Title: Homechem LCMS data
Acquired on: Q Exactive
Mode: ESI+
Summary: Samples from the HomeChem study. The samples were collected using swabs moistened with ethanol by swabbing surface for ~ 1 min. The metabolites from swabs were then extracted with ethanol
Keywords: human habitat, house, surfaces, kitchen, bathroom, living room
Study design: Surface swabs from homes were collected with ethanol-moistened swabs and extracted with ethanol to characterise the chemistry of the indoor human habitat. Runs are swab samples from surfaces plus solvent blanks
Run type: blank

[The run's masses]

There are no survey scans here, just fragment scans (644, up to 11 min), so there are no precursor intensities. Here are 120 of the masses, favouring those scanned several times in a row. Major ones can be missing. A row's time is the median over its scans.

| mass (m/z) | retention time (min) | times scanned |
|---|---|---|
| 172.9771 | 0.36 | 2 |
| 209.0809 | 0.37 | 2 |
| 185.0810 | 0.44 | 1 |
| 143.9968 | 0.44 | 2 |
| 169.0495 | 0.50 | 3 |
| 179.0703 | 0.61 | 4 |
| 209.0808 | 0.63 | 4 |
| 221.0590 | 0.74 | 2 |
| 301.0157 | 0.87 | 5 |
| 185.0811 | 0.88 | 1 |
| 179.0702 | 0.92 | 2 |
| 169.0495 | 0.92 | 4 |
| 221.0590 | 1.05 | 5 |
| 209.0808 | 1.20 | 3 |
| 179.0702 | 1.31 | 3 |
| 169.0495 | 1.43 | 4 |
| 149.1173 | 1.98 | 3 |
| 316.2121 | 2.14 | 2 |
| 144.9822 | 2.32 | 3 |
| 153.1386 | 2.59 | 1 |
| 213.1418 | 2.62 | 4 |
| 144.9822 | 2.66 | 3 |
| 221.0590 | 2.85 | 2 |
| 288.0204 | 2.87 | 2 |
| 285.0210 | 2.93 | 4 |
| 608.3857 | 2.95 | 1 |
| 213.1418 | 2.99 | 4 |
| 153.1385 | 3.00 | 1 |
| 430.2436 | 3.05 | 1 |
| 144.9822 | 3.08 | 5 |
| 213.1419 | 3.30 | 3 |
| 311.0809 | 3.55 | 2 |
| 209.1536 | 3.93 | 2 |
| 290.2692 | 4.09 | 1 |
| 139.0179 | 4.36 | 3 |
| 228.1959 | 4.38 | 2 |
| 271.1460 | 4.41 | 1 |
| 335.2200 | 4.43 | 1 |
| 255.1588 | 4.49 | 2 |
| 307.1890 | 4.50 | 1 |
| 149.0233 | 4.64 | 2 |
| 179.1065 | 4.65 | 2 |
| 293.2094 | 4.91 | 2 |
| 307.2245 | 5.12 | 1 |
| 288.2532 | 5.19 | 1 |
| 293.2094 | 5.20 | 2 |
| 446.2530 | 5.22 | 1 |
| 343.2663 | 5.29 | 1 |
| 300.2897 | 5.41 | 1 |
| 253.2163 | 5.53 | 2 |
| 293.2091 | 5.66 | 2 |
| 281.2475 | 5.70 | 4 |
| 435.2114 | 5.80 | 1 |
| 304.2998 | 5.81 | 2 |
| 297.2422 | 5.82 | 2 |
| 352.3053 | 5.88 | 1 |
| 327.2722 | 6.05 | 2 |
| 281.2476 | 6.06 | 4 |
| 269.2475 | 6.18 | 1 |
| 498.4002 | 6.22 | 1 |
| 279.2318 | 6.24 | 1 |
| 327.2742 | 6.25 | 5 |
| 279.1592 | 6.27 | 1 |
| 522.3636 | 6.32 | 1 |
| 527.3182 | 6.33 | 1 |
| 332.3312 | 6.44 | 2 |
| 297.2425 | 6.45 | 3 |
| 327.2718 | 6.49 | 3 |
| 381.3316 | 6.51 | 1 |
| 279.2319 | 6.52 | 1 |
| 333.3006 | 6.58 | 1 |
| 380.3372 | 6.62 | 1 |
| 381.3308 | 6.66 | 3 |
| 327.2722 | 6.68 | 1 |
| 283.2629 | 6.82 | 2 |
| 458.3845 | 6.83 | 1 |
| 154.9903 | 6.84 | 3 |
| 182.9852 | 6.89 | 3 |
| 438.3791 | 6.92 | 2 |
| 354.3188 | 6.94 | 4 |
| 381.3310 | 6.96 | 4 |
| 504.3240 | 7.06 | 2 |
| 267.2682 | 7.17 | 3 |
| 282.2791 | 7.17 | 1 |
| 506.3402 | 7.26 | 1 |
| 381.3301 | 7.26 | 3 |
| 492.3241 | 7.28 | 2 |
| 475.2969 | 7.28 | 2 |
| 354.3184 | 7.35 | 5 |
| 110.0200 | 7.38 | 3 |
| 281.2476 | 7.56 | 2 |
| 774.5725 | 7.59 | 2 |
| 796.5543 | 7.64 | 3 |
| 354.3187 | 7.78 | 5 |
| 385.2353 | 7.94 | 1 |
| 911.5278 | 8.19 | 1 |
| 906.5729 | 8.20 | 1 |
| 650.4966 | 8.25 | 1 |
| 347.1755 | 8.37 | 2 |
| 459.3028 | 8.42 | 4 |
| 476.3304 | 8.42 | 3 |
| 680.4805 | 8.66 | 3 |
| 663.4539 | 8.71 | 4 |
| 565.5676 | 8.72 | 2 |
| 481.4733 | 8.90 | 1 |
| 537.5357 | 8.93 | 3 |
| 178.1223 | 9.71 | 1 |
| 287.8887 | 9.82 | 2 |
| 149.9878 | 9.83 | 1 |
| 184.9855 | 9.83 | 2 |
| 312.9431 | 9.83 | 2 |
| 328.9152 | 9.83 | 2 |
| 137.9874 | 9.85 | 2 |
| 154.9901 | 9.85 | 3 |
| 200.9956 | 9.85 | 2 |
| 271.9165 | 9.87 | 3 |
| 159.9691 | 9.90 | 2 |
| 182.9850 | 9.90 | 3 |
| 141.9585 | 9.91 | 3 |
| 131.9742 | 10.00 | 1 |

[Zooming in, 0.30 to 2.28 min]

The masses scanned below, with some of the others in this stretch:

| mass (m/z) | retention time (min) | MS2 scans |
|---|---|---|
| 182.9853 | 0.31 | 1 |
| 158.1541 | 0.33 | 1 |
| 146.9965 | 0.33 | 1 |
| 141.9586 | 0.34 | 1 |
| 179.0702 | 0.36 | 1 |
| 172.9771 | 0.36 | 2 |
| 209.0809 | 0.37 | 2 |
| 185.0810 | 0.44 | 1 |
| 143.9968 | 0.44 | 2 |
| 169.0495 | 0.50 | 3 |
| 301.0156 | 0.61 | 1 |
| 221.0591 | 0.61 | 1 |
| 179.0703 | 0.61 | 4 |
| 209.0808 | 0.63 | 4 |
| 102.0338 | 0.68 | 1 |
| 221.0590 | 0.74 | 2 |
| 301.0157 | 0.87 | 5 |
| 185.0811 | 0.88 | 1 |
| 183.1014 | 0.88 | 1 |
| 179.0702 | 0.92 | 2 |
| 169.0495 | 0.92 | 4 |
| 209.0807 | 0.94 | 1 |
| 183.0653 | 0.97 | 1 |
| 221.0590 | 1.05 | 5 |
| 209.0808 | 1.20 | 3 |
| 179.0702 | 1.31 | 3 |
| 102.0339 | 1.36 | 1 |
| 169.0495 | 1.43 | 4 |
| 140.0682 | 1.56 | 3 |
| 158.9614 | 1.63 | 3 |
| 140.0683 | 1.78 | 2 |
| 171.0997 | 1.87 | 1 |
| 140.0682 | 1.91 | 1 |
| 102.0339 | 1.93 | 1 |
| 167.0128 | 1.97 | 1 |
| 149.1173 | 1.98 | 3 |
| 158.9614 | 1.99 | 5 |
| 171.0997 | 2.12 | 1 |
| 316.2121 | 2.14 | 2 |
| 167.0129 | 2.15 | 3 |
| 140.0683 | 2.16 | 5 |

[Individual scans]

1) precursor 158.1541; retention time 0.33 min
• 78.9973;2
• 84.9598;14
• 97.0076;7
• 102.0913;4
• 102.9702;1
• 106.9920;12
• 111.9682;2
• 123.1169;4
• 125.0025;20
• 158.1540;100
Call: The ion is C9H20NO+. This scan alone may not settle the call.

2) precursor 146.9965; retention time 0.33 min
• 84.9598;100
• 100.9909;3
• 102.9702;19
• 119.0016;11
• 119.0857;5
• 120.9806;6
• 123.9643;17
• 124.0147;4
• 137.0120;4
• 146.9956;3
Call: Likely calcium adduct ion: CaC3H7O4+.

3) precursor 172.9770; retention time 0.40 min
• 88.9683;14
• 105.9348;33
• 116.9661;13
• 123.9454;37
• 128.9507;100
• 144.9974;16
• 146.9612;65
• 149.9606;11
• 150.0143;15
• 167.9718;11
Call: Likely inorganic or metal-containing ion.

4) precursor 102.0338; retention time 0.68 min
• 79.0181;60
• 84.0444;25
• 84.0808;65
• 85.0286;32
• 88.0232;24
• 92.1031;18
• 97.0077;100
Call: Not annotated.

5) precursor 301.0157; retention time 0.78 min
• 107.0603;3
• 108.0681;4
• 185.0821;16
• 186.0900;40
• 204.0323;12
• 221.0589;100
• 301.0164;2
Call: Mass differences fit SO3 to 221.0589. Tentative formulas, best first: C10H10ClN4O3S+, score 0.41.

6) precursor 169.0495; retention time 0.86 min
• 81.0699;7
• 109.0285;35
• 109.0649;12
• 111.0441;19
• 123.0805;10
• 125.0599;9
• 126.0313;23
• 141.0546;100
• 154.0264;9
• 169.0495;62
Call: The ion is C8H9O4+.
Annotated peaks:
- 81.0699 = C6H9+ (loss of C2O4)
- 109.0285 = C6H5O2+ (loss of C2H4O2)
- 111.0441 = C6H7O2+ (loss of C2H2O2)
- 125.0599 = C7H9O2+ (loss of CO2)
- 126.0313 = C6H6O3+•
- 141.0546 = C7H9O3+ (loss of CO)
- 169.0495 = precursor

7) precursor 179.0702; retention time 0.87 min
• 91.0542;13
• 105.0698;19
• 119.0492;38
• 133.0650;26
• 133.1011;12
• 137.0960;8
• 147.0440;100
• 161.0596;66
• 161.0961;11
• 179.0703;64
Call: Level 3: C10H10O3 | [M+H]+ | Coniferyl aldehyde or isomer | c1c(C=CC=O)ccc(O)c1OC.
Annotated peaks:
- 91.0542 = C7H7+ (loss of C3H4O3)
- 105.0698 = C8H9+ (loss of C2H2O3)
- 119.0492 = C8H7O+ (loss of C2H4O2)
- 133.0650 = C9H9O+ (loss of CH2O2)
- 147.0440 = C9H7O2+ (loss of CH4O)
- 161.0596 = C10H9O2+ (loss of H2O)
- 179.0703 = precursor

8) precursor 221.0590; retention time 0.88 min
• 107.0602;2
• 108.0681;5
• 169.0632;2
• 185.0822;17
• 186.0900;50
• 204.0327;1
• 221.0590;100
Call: The ion is C10H10ClN4+.
Annotated peaks:
- 107.0602 = C6H7N2+ (loss of C4H3ClN2)
- 108.0681 = C6H8N2+•
- 185.0822 = C10H9N4+ (loss of HCl)
- 186.0900 = C10H10N4+•
- 221.0590 = precursor

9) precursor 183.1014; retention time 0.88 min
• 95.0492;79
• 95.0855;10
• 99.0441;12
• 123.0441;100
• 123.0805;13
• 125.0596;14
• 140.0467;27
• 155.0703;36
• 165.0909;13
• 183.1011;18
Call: C10H15O3+; most likely C10H14O3 as [M+H]+. No structure assigned.
Structure candidates for C10H14O3 [M+H]+, most likely first:
- Ramulosin, CC1CC2CCCC(O)=C2C(=O)O1: 0.10
- Xylariolide F, Cc1oc(=O)ccc1CCC(C)O: 0.05
- not listed: 0.85
Annotated peaks:
- 95.0492 = C6H7O+ (loss of C4H8O2)
- 95.0855 = C7H11+ (loss of C3H4O3)
- 99.0441 = C5H7O2+ (loss of C5H8O)
- 123.0441 = C7H7O2+ (loss of C3H8O)
- 123.0805 = C8H11O+ (loss of C2H4O2)
- 125.0596 = C7H9O2+ (loss of C3H6O)
- 140.0467 = C7H8O3+•
- 155.0703 = C8H11O3+ (loss of C2H4)
- 165.0909 = C10H13O2+ (loss of H2O)
- 183.1011 = precursor

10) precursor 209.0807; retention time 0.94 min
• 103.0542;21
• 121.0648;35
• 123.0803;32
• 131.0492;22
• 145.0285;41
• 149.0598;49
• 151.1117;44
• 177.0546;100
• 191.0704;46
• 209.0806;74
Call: The ion is C11H13O4+.
Annotated peaks:
- 103.0542 = C8H7+ (loss of C3H6O4)
- 121.0648 = C8H9O+ (loss of C3H4O3)
- 123.0803 = C8H11O+ (loss of C3H2O3)
- 131.0492 = C9H7O+ (loss of C2H6O3)
- 145.0285 = C9H5O2+
- 149.0598 = C9H9O2+ (loss of C2H4O2)
- 177.0546 = C10H9O3+ (loss of CH4O)
- 191.0704 = C11H11O3+ (loss of H2O)
- 209.0806 = precursor

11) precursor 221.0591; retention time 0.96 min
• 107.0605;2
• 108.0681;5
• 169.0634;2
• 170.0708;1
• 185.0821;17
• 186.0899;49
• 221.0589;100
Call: The ion is C10H10ClN4+.
Annotated peaks:
- 108.0681 = C6H8N2+•
- 185.0821 = C10H9N4+ (loss of HCl)
- 186.0899 = C10H10N4+•
- 221.0589 = precursor

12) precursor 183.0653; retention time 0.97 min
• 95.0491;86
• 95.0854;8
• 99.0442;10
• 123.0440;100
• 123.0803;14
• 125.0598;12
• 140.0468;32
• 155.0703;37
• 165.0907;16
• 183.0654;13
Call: C9H11O4+; most likely C9H10O4 as [M+H]+. No structure assigned.
Structure candidates for C9H10O4 [M+H]+, most likely first:
- Syringaldehyde, COc1cc(C=O)cc(OC)c1O: 0.28
- 5-hydroxy-2,4-dimethoxybenzaldehyde, COc1cc(OC)c(C=O)cc1O: 0.03
- 4-hydroxy-2,5-dimethoxybenzaldehyde, COc1cc(C=O)c(OC)cc1O: 0.03
- not listed: 0.66
Annotated peaks:
- 95.0491 = C6H7O+ (loss of C3H4O3)
- 95.0854 = C7H11+ (loss of C2O4)
- 99.0442 = C5H7O2+ (loss of C4H4O2)
- 123.0440 = C7H7O2+ (loss of C2H4O2)
- 125.0598 = C7H9O2+ (loss of C2H2O2)
- 140.0468 = C7H8O3+•
- 155.0703 = C8H11O3+ (loss of CO)
- 183.0654 = precursor

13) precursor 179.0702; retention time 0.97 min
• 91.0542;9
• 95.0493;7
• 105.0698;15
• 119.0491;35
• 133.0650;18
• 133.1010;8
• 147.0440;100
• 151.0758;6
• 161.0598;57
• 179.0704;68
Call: C10H10O3, seen as [M+H]+. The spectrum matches Coniferyl aldehyde, COc1cc(C=CC=O)ccc1O (MSI level 2).
Annotated peaks:
- 91.0542 = C7H7+ benzyl/tropylium
- 95.0493 = C6H7O+ (loss of C4H4O2)
- 105.0698 = C8H9+ (loss of C2H2O3)
- 119.0491 = C8H7O+ (loss of C2H4O2)
- 133.0650 = C9H9O+ (loss of CH2O2)
- 147.0440 = C9H7O2+ coumaroyl acylium
- 151.0758 = C9H11O2+ (loss of CO)
- 161.0598 = C10H9O2+ (loss of H2O)
- 179.0704 = precursor

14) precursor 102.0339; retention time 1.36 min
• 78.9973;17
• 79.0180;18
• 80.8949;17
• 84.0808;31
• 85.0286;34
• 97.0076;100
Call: Not annotated.

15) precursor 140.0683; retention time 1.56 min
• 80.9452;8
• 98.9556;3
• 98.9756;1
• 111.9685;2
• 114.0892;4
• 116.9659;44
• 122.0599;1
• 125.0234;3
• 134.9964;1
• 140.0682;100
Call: Likely inorganic or metal-containing ion.

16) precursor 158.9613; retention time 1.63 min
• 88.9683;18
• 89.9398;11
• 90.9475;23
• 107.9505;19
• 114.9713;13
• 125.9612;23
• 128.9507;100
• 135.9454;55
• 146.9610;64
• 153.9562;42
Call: Likely salt cluster ion.

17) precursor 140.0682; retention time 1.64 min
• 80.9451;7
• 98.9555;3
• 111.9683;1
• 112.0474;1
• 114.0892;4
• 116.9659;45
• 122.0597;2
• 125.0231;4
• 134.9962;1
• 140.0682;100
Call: Likely inorganic or metal-containing ion.

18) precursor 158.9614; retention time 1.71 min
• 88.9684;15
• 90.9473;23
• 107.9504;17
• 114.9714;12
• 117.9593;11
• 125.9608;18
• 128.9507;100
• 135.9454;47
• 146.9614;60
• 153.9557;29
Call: Likely salt cluster ion.

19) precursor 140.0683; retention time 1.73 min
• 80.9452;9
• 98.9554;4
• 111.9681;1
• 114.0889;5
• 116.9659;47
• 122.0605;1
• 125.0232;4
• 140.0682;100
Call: Likely inorganic or metal-containing ion.

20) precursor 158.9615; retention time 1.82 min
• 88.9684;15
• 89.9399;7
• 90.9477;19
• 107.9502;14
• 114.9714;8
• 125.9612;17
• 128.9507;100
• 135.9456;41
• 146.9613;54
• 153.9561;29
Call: Likely salt cluster ion.

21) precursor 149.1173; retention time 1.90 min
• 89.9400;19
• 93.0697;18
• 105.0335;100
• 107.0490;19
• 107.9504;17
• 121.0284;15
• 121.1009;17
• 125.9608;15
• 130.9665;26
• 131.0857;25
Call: Ion formula probably C7H17O3+.

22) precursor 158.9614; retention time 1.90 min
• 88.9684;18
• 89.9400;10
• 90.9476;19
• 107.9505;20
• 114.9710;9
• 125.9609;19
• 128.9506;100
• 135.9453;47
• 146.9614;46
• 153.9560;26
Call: Likely salt cluster ion.

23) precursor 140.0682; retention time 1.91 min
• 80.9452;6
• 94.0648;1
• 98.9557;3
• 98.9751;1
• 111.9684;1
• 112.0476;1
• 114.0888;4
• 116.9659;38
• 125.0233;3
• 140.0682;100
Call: Likely inorganic or metal-containing ion.

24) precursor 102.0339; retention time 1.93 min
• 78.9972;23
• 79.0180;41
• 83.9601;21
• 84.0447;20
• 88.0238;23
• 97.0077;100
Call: Not annotated.

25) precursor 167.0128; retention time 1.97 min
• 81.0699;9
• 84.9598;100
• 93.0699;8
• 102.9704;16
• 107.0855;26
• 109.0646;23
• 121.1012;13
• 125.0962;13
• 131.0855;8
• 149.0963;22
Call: Likely calcium adduct ion: CaC5H7N2O2+.

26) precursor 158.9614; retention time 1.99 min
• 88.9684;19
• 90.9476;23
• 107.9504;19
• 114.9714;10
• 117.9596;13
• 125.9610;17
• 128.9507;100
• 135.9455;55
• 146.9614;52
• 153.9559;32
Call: Likely salt cluster ion.

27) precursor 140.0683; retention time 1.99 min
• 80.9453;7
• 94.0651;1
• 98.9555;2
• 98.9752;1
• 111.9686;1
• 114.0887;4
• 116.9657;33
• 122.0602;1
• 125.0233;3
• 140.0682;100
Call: Likely inorganic or metal-containing ion.

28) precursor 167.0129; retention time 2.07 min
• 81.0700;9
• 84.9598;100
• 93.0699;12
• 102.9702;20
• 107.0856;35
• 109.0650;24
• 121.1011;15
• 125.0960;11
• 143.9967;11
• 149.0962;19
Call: Likely calcium adduct ion: CaC5H7N2O2+.

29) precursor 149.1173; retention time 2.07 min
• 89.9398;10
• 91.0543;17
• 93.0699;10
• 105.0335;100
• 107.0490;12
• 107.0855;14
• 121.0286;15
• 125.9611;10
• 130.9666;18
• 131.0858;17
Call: Ion formula probably C7H17O3+.

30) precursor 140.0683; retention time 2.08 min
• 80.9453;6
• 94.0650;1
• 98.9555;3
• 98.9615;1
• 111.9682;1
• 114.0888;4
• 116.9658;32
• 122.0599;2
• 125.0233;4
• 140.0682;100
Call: Likely inorganic or metal-containing ion.

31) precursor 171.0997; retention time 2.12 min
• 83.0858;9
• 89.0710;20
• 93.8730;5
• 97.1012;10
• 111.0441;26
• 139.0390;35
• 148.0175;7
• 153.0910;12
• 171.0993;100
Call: Fragments with one fitting formula: 153.0910 C9H13O2+, 111.0441 C6H7O2+, 97.1012 C7H13+.

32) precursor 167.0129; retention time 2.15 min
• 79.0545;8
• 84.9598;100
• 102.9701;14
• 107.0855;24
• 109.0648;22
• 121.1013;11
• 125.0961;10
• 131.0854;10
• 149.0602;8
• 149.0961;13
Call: Likely calcium adduct ion: CaC5H7N2O2+.

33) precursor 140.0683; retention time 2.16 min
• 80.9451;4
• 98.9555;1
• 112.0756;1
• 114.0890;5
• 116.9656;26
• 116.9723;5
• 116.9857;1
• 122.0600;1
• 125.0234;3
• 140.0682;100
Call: Likely inorganic or metal-containing ion.

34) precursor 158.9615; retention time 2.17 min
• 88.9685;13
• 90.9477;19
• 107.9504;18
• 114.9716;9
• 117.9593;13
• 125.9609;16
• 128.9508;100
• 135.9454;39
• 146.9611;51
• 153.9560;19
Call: Likely salt cluster ion.

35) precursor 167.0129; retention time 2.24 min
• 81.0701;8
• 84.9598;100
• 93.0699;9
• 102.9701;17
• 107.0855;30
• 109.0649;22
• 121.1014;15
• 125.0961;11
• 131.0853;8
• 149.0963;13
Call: Likely calcium adduct ion: CaC5H7N2O2+.

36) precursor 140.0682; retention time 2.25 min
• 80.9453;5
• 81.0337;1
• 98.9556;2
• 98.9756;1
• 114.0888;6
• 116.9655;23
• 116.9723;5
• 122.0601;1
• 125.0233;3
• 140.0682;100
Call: Likely inorganic or metal-containing ion.

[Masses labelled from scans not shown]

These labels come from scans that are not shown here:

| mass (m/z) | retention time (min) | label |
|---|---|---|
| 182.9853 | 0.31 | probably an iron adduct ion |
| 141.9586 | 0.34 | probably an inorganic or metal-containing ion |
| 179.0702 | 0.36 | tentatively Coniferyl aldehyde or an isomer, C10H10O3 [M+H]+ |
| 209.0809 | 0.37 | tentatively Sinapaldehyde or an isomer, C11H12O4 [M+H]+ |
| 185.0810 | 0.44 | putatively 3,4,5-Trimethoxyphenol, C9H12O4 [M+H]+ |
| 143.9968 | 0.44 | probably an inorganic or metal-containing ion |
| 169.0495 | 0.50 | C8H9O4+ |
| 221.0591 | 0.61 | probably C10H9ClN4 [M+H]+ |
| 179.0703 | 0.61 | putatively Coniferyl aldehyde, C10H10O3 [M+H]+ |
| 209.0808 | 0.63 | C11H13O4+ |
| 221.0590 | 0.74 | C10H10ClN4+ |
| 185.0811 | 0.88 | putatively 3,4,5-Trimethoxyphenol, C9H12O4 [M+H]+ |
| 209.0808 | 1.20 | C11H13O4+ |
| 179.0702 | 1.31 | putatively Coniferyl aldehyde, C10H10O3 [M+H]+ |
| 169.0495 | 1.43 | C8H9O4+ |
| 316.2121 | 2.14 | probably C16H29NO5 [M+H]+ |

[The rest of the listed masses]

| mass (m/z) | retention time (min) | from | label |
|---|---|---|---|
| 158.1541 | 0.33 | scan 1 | probably C9H20NO+ |
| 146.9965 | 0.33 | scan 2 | probably a calcium adduct ion |
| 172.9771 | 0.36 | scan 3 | probably an inorganic or metal-containing ion |
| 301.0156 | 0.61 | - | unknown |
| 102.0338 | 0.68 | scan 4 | unknown |
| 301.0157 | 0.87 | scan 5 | unknown |
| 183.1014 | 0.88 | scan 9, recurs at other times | probably C10H14O3 [M+H]+ (perhaps background, or a peak's tail) |
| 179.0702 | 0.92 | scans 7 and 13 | putatively Coniferyl aldehyde, C10H10O3 [M+H]+ |
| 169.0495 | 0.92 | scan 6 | C8H9O4+ |
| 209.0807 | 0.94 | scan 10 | C11H13O4+ |
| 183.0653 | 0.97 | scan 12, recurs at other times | probably C9H10O4 [M+H]+ (perhaps background, or a peak's tail) |
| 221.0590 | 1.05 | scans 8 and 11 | C10H10ClN4+ |
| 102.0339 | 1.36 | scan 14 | unknown |
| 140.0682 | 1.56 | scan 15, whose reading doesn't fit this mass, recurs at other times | unknown (perhaps background, or a peak's tail) |
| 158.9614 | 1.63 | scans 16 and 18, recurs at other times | probably a salt cluster ion (perhaps background, or a peak's tail) |
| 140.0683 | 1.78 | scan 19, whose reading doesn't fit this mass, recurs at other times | unknown (perhaps background, or a peak's tail) |
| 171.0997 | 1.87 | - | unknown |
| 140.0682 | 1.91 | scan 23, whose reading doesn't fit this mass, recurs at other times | unknown (perhaps background, or a peak's tail) |
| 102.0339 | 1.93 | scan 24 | unknown |
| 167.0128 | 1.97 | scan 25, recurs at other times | probably a calcium adduct ion (perhaps background, or a peak's tail) |
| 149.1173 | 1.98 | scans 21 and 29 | tentatively C7H17O3+ |
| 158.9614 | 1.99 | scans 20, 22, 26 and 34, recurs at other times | probably a salt cluster ion (perhaps background, or a peak's tail) |
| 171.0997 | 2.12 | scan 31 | unknown |
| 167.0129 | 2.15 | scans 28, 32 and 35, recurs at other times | probably a calcium adduct ion (perhaps background, or a peak's tail) |
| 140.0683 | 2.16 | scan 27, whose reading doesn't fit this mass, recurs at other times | unknown (perhaps background, or a peak's tail) |